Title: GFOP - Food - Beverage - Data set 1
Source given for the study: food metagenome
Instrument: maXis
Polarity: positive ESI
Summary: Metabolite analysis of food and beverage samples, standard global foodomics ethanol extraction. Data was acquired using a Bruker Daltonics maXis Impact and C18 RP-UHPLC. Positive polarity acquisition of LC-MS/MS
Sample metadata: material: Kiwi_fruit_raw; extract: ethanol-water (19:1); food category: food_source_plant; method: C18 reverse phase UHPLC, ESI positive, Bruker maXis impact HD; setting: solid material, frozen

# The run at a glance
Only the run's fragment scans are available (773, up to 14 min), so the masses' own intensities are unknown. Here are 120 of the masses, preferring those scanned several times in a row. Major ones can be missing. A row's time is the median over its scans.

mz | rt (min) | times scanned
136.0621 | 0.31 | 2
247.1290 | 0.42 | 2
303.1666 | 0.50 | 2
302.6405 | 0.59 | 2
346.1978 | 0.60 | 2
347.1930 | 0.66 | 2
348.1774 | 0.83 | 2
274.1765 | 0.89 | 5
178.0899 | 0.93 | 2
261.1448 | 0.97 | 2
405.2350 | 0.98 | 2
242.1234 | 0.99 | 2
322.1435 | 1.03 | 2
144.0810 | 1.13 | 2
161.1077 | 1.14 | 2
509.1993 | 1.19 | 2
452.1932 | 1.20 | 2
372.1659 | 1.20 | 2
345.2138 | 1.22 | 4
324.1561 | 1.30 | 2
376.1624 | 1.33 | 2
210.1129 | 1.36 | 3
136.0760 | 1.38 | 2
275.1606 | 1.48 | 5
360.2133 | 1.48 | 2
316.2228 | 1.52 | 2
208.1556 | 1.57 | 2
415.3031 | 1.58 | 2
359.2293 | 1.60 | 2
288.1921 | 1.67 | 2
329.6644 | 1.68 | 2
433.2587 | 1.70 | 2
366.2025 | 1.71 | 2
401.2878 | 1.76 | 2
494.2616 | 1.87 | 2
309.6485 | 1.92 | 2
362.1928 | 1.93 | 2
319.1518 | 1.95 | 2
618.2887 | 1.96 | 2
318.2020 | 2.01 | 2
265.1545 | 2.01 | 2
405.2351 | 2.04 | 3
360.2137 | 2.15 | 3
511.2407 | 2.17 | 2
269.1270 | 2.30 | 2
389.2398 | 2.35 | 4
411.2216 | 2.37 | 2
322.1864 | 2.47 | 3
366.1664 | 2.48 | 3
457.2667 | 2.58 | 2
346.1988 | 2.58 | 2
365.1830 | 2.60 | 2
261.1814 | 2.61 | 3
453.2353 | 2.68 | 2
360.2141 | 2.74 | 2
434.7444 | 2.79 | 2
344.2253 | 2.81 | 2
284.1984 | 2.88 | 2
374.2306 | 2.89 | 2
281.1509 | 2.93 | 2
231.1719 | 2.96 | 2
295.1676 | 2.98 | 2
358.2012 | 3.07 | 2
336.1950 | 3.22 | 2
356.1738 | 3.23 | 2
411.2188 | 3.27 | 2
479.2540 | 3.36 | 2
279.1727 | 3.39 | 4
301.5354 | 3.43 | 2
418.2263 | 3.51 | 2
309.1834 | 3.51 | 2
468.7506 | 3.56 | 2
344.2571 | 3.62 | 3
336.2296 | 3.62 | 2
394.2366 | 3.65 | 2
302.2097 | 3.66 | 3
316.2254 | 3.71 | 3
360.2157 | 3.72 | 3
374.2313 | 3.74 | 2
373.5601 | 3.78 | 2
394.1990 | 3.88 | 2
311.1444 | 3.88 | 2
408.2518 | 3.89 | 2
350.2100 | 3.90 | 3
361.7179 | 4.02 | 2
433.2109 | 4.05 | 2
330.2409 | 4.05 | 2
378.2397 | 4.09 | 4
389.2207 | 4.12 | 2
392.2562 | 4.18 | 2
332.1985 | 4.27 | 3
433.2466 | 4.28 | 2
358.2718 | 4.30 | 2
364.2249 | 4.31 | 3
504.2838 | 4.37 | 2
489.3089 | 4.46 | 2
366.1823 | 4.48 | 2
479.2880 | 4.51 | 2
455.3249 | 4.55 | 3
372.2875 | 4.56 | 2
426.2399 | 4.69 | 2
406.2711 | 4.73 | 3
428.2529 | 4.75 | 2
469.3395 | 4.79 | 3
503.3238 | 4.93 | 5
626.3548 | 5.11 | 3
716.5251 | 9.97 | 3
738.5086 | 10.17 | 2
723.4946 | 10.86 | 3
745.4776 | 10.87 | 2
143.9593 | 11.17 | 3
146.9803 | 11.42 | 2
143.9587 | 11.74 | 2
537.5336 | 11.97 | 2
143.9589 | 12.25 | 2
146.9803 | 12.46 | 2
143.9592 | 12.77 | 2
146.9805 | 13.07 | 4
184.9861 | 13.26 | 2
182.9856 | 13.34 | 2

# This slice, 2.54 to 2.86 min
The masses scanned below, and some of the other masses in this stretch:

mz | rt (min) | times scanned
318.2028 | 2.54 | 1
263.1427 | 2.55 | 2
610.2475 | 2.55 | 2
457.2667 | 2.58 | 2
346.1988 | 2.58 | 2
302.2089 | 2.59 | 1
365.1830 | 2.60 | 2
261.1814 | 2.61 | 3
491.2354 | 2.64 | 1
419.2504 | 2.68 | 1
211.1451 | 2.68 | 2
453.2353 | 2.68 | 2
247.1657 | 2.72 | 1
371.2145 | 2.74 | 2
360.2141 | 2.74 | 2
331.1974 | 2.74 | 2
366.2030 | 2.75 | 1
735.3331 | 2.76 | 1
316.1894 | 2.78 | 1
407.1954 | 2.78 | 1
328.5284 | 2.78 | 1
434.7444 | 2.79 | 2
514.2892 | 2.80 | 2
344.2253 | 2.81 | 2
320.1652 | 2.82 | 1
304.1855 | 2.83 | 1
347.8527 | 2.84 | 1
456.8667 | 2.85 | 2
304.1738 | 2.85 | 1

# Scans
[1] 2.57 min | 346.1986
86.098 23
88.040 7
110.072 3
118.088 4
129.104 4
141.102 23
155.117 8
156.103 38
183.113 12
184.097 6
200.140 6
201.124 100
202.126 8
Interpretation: C15H28N3O6+; most likely C15H27N3O6 as [M+H]+. No structure assigned. (p = 0.94).
Ranked candidates for C15H27N3O6 [M+H]+: Asp-Ile-Val, CCC(C)C(NC(=O)C(N)CC(=O)O)C(=O)NC(C(=O)O)C(C)C: 15%; Asp-Leu-Val, CC(C)CC(NC(=O)C(N)CC(=O)O)C(=O)NC(C(=O)O)C(C)C: 12%; something else: 73%

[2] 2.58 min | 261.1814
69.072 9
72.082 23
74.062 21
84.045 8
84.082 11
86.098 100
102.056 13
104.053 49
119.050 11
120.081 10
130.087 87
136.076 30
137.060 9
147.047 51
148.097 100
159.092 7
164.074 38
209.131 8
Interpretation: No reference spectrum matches. Formula candidates: C12H25N2O4+ 0.14. Small ions: 148.097 C6H14NO3+, 130.087 C6H12NO2+, 102.056 C4H8NO2+, 86.098 C5H12N+, 84.045 C4H6NO+.

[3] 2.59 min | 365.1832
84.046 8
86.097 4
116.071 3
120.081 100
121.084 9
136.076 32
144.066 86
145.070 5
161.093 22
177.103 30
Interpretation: C17H25N4O5+; most likely C17H24N4O5 as [M+H]+. No structure assigned. (p = 0.97). Class: Carboxylic acids and derivatives.
Ranked candidates for C17H24N4O5 [M+H]+: COC(=O)C(CCC(N)=O)NC(=O)C(Cc1ccccc1)NC(=O)CN (in silico): 20%; something else: 80%

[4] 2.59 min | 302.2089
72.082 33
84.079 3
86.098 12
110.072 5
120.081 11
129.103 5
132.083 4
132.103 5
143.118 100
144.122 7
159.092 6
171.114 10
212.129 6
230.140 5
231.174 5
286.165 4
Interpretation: Peaks explained: 212.129 C11H18NO3+, 171.114 C8H15N2O2+, 143.118 C7H15N2O+. C14H28N3O4+; most likely C14H27N3O4 as [M+H]+. No structure assigned. (p = 0.96).
Ranked candidates for C14H27N3O4 [M+H]+: Ala-Val-Leu, CC(C)CC(NC(=O)C(NC(=O)C(C)N)C(C)C)C(=O)O: 9%; Ala-Val-Ile, CCC(C)C(NC(=O)C(NC(=O)C(C)N)C(C)C)C(=O)O: 9%; something else: 82%

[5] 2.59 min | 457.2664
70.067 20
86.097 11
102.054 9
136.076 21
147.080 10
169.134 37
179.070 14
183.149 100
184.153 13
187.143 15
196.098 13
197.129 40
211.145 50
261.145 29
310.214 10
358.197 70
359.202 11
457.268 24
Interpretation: Assigned product ions: 358.197 C16H28N3O6+, 211.145 C11H19N2O2+, 183.149 C10H19N2O+. C21H37N4O7+; most likely C21H36N4O7 as [M+H]+. No structure assigned. (p = 0.97) Class: Polypeptides.

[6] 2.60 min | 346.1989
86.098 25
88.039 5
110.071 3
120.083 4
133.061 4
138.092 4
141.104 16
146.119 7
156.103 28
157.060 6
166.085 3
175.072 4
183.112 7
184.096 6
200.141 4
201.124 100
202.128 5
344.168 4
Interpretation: Assigned ions: 201.124 C9H17N2O3+, 157.060 C6H9N2O3+, 156.103 C8H14NO2+, 86.098 C5H12N+. C15H28N3O6+; most likely C15H27N3O6 as [M+H]+. No structure assigned. (p = 0.93).
Ranked candidates for C15H27N3O6 [M+H]+: Asp-Ile-Val, CCC(C)C(NC(=O)C(N)CC(=O)O)C(=O)NC(C(=O)O)C(C)C: 15%; Asp-Leu-Val, CC(C)CC(NC(=O)C(N)CC(=O)O)C(=O)NC(C(=O)O)C(C)C: 12%; something else: 73%

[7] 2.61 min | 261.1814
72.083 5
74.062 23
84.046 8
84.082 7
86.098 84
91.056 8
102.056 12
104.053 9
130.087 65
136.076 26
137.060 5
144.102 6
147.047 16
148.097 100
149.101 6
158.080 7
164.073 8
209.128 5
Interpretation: C12H25N2O4+; most likely C12H24N2O4 as [M+H]+. No structure assigned. (p = 0.94). Class: Carboxylic acids and derivatives.
Ranked candidates for C12H24N2O4 [M+H]+: CCOC(=O)C(NC(=O)C(N)C(C)CC)C(C)O (in silico): 20%; something else: 80%

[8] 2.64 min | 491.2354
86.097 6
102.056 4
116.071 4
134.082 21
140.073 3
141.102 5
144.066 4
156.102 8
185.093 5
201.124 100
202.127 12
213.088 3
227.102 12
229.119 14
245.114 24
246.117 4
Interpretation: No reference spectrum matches. No formula scored well. Small ions: 134.082 C5H12NO3+, 86.097 C5H12N+.

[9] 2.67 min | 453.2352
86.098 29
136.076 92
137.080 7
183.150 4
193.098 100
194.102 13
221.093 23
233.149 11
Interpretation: Assigned ions: 221.093 C11H13N2O3+, 193.098 C10H13N2O2+, 86.098 C5H12N+. Ion formula C21H33N4O7+; adduct and structure open. (p = 0.98) Class: Polypeptides.

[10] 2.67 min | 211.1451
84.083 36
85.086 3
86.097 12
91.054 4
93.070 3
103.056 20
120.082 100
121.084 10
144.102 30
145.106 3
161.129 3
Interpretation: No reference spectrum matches. No formula scored well. Small ions: 86.097 C5H12N+.

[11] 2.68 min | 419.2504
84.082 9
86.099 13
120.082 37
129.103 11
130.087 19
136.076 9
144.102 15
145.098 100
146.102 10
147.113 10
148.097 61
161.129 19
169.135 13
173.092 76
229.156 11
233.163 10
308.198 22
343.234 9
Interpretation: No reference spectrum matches. No formula scored well. Small ions: 169.135 C9H17N2O+, 148.097 C6H14NO3+, 147.113 C6H15N2O2+, 145.098 C6H13N2O2+.

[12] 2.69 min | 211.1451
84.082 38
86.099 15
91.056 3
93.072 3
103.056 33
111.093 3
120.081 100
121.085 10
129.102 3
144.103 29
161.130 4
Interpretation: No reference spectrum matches. No formula scored well. Small ions: 144.103 C7H14NO2+, 103.056 C8H7+.

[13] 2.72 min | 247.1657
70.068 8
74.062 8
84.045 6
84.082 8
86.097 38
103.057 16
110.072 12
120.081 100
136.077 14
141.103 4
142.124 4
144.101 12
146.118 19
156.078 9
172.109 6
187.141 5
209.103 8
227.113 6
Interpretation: Assigned product ions: 146.118 C7H16NO2+, 141.103 C7H13N2O+, 86.097 C5H12N+, 84.082 C5H10N+, 84.045 C4H6NO+. C11H23N2O4+; most likely C11H22N2O4 as [M+H]+. No structure assigned. (p = 0.74)

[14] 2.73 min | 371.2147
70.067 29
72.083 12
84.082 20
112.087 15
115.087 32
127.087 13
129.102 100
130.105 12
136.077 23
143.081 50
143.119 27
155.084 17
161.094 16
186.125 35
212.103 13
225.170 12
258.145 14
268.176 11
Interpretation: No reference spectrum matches. No formula scored well. Small ions: 143.119 C7H15N2O+, 143.081 C6H11N2O2+, 115.087 C5H11N2O+, 112.087 C5H10N3+.

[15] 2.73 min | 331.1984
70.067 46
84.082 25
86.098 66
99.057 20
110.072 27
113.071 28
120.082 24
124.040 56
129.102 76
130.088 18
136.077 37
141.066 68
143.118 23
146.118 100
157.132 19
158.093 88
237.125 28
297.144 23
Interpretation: Fragment formulas: 158.093 C6H12N3O2+, 146.118 C7H16NO2+, 141.066 C6H9N2O2+. Tentative composition C14H27N4O5+. (p = 0.61)

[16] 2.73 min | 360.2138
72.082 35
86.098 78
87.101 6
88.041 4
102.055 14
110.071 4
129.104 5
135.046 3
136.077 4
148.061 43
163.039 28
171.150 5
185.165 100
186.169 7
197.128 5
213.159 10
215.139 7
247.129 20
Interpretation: C16H30N3O6+; most likely C16H29N3O6 as [M+H]+. No structure assigned. (p = 0.94).
Ranked candidates for C16H29N3O6 [M+H]+: Leu-Val-Glu, CC(C)CC(N)C(=O)NC(C(=O)NC(CCC(=O)O)C(=O)O)C(C)C: 18%; Ile-Val-Glu, CCC(C)C(N)C(=O)NC(C(=O)NC(CCC(=O)O)C(=O)O)C(C)C: 9%; Val-Leu-Glu, CC(C)CC(NC(=O)C(N)C(C)C)C(=O)NC(CCC(=O)O)C(=O)O: 4%; something else: 69%

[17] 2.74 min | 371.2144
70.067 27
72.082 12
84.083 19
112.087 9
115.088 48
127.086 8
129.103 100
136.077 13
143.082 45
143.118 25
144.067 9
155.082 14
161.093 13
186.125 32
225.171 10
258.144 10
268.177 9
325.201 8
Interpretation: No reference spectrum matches. No formula scored well. Small ions: 143.082 C6H11N2O2+, 115.088 C5H11N2O+.

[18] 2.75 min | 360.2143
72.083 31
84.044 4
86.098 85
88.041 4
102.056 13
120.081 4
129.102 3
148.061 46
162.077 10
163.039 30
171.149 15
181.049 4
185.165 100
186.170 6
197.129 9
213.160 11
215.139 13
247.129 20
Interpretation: C16H30N3O6+; most likely C16H29N3O6 as [M+H]+. No structure assigned. (p = 0.94). Class: Polypeptides.
Ranked candidates for C16H29N3O6 [M+H]+: Leu-Val-Glu, CC(C)CC(N)C(=O)NC(C(=O)NC(CCC(=O)O)C(=O)O)C(C)C: 18%; Ile-Val-Glu, CCC(C)C(N)C(=O)NC(C(=O)NC(CCC(=O)O)C(=O)O)C(C)C: 9%; Val-Leu-Glu, CC(C)CC(NC(=O)C(N)C(C)C)C(=O)NC(CCC(=O)O)C(=O)O: 4%; something else: 69%

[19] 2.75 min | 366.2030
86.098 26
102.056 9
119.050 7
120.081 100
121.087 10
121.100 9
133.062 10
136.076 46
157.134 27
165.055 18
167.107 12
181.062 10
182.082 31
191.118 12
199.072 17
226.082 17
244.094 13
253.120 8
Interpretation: C18H28N3O5+; most likely C18H27N3O5 as [M+H]+. No structure assigned. (p = 0.97).
Ranked candidates for C18H27N3O5 [M+H]+: Leu-Ala-Tyr, CC(C)CC(N)C(=O)NC(C)C(=O)NC(Cc1ccc(O)cc1)C(=O)O: 16%; Ile-Ala-Tyr, CCC(C)C(N)C(=O)NC(C)C(=O)NC(Cc1ccc(O)cc1)C(=O)O: 8%; Ala-Leu-Tyr, CC(C)CC(NC(=O)C(C)N)C(=O)NC(Cc1ccc(O)cc1)C(=O)O: 6%; something else: 70%

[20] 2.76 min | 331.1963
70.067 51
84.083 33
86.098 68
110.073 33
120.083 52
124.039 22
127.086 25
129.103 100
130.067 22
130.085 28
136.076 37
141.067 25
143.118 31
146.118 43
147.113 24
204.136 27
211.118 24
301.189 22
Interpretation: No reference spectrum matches. No formula scored well. Small ions: 147.113 C6H15N2O2+, 86.098 C5H12N+.

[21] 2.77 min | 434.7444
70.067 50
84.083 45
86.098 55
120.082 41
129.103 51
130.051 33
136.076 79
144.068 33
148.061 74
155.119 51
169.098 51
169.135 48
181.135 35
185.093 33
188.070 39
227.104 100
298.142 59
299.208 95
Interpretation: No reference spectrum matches. No formula scored well. Small ions: 155.119 C8H15N2O+, 130.051 C5H8NO3+.

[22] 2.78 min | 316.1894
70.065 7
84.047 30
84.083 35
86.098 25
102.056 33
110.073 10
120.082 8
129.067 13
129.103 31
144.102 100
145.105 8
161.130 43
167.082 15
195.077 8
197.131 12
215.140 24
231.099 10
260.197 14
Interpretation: Tentative composition C19H26NO3+. This spectrum alone may not be enough to confirm it. Much of the strong signal is not assigned to this ion.

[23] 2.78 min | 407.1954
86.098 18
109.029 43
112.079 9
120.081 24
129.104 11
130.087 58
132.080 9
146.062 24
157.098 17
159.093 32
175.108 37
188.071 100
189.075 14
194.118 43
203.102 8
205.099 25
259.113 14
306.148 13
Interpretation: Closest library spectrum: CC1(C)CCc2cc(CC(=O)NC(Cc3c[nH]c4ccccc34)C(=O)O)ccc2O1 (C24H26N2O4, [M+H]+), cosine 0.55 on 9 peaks; too weak to name it. No formula scored well. Small ions: 130.087 C6H12NO2+, 109.029 C6H5O2+.

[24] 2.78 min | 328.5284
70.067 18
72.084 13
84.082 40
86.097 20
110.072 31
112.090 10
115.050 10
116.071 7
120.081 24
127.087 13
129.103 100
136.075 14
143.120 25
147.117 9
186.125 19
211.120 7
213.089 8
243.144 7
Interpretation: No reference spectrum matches. No formula scored well. Small ions: 116.071 C5H10NO2+, 86.097 C5H12N+.

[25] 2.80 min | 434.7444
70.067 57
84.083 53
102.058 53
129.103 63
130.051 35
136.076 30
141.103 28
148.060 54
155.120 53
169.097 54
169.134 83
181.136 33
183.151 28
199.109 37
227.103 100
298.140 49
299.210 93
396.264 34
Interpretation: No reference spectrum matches. No formula scored well. Small ions: 141.103 C7H13N2O+, 130.051 C5H8NO3+.

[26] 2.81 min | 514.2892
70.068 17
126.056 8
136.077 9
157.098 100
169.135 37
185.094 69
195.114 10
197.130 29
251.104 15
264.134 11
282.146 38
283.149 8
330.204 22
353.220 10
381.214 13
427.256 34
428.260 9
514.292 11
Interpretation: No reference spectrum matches. Formula candidates: C23H40N5O8+ 0.09. Small ions: 169.135 C9H17N2O+, 126.056 C6H8NO2+.

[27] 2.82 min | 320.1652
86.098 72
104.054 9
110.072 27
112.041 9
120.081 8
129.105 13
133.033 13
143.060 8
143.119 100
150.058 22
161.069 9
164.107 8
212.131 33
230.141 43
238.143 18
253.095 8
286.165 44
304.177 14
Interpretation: Assigned ions: 230.141 C11H20NO4+, 143.119 C7H15N2O+, 86.098 C5H12N+. C13H26N3O4S+; most likely C13H25N3O4S as [M+H]+. No structure assigned. (p = 0.82).
Ranked candidates for C13H25N3O4S [M+H]+: Val-Ala-Met, CSCCC(NC(=O)C(C)NC(=O)C(N)C(C)C)C(=O)O: 15%; Leu-Gly-Met, CSCCC(NC(=O)CNC(=O)C(N)CC(C)C)C(=O)O: 10%; Ile-Gly-Met, CCC(C)C(N)C(=O)NCC(=O)NC(CCSC)C(=O)O: 9%; Gly-Leu-Met, CSCCC(NC(=O)C(CC(C)C)NC(=O)CN)C(=O)O: 8%; Gly-Ile-Met, CCC(C)C(NC(=O)CN)C(=O)NC(CCSC)C(=O)O: 4%; something else: 54%

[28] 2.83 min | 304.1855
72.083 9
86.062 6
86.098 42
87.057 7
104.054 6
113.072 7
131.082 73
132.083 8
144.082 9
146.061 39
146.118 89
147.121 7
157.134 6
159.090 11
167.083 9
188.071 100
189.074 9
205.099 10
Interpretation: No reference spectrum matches. No formula scored well. Small ions: 144.082 C10H10N+.

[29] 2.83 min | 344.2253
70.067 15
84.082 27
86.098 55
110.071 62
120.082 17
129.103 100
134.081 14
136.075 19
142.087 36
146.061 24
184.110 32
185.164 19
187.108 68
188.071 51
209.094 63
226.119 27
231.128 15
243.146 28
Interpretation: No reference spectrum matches. No formula scored well. Small ions: 134.081 C5H12NO3+, 110.071 C5H8N3+, 84.082 C5H10N+.

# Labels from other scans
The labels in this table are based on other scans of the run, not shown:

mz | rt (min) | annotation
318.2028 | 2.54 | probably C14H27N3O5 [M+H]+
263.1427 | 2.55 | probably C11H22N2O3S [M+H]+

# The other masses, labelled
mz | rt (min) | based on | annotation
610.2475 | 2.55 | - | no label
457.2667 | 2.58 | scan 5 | probably C21H36N4O7 [M+H]+
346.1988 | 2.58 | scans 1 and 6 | probably C15H27N3O6 [M+H]+
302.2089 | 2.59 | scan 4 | probably C14H27N3O4 [M+H]+
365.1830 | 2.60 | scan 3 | probably C17H24N4O5 [M+H]+
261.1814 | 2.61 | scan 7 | probably C12H24N2O4 [M+H]+
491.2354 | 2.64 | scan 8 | no label
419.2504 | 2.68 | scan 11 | no label
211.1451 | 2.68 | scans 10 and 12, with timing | probably [M+H-2H2O]+ of the molecule that gives 247.1657 (C11H22N2O4)
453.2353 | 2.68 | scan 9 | C21H33N4O7+
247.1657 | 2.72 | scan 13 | probably C11H22N2O4 [M+H]+
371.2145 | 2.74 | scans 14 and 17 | no label
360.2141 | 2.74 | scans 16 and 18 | probably C16H29N3O6 [M+H]+
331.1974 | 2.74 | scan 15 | tentatively C14H27N4O5+
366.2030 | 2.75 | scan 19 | probably C18H27N3O5 [M+H]+
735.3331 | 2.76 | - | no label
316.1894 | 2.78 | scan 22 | tentatively C19H26NO3+ (the spectrum may be mixed)
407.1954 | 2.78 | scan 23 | no label
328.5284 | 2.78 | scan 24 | no label
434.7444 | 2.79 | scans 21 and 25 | no label
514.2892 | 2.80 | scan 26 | no label
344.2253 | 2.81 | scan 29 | no label
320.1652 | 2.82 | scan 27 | probably C13H25N3O4S [M+H]+
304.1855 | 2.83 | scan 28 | no label
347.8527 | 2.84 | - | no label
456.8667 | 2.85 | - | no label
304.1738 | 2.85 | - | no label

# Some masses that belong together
- At 2.72 min, 2 masses probably come from one molecule, C11H22N2O4: 247.1657 [M+H]+ and 211.1451 [M+H-2H2O]+.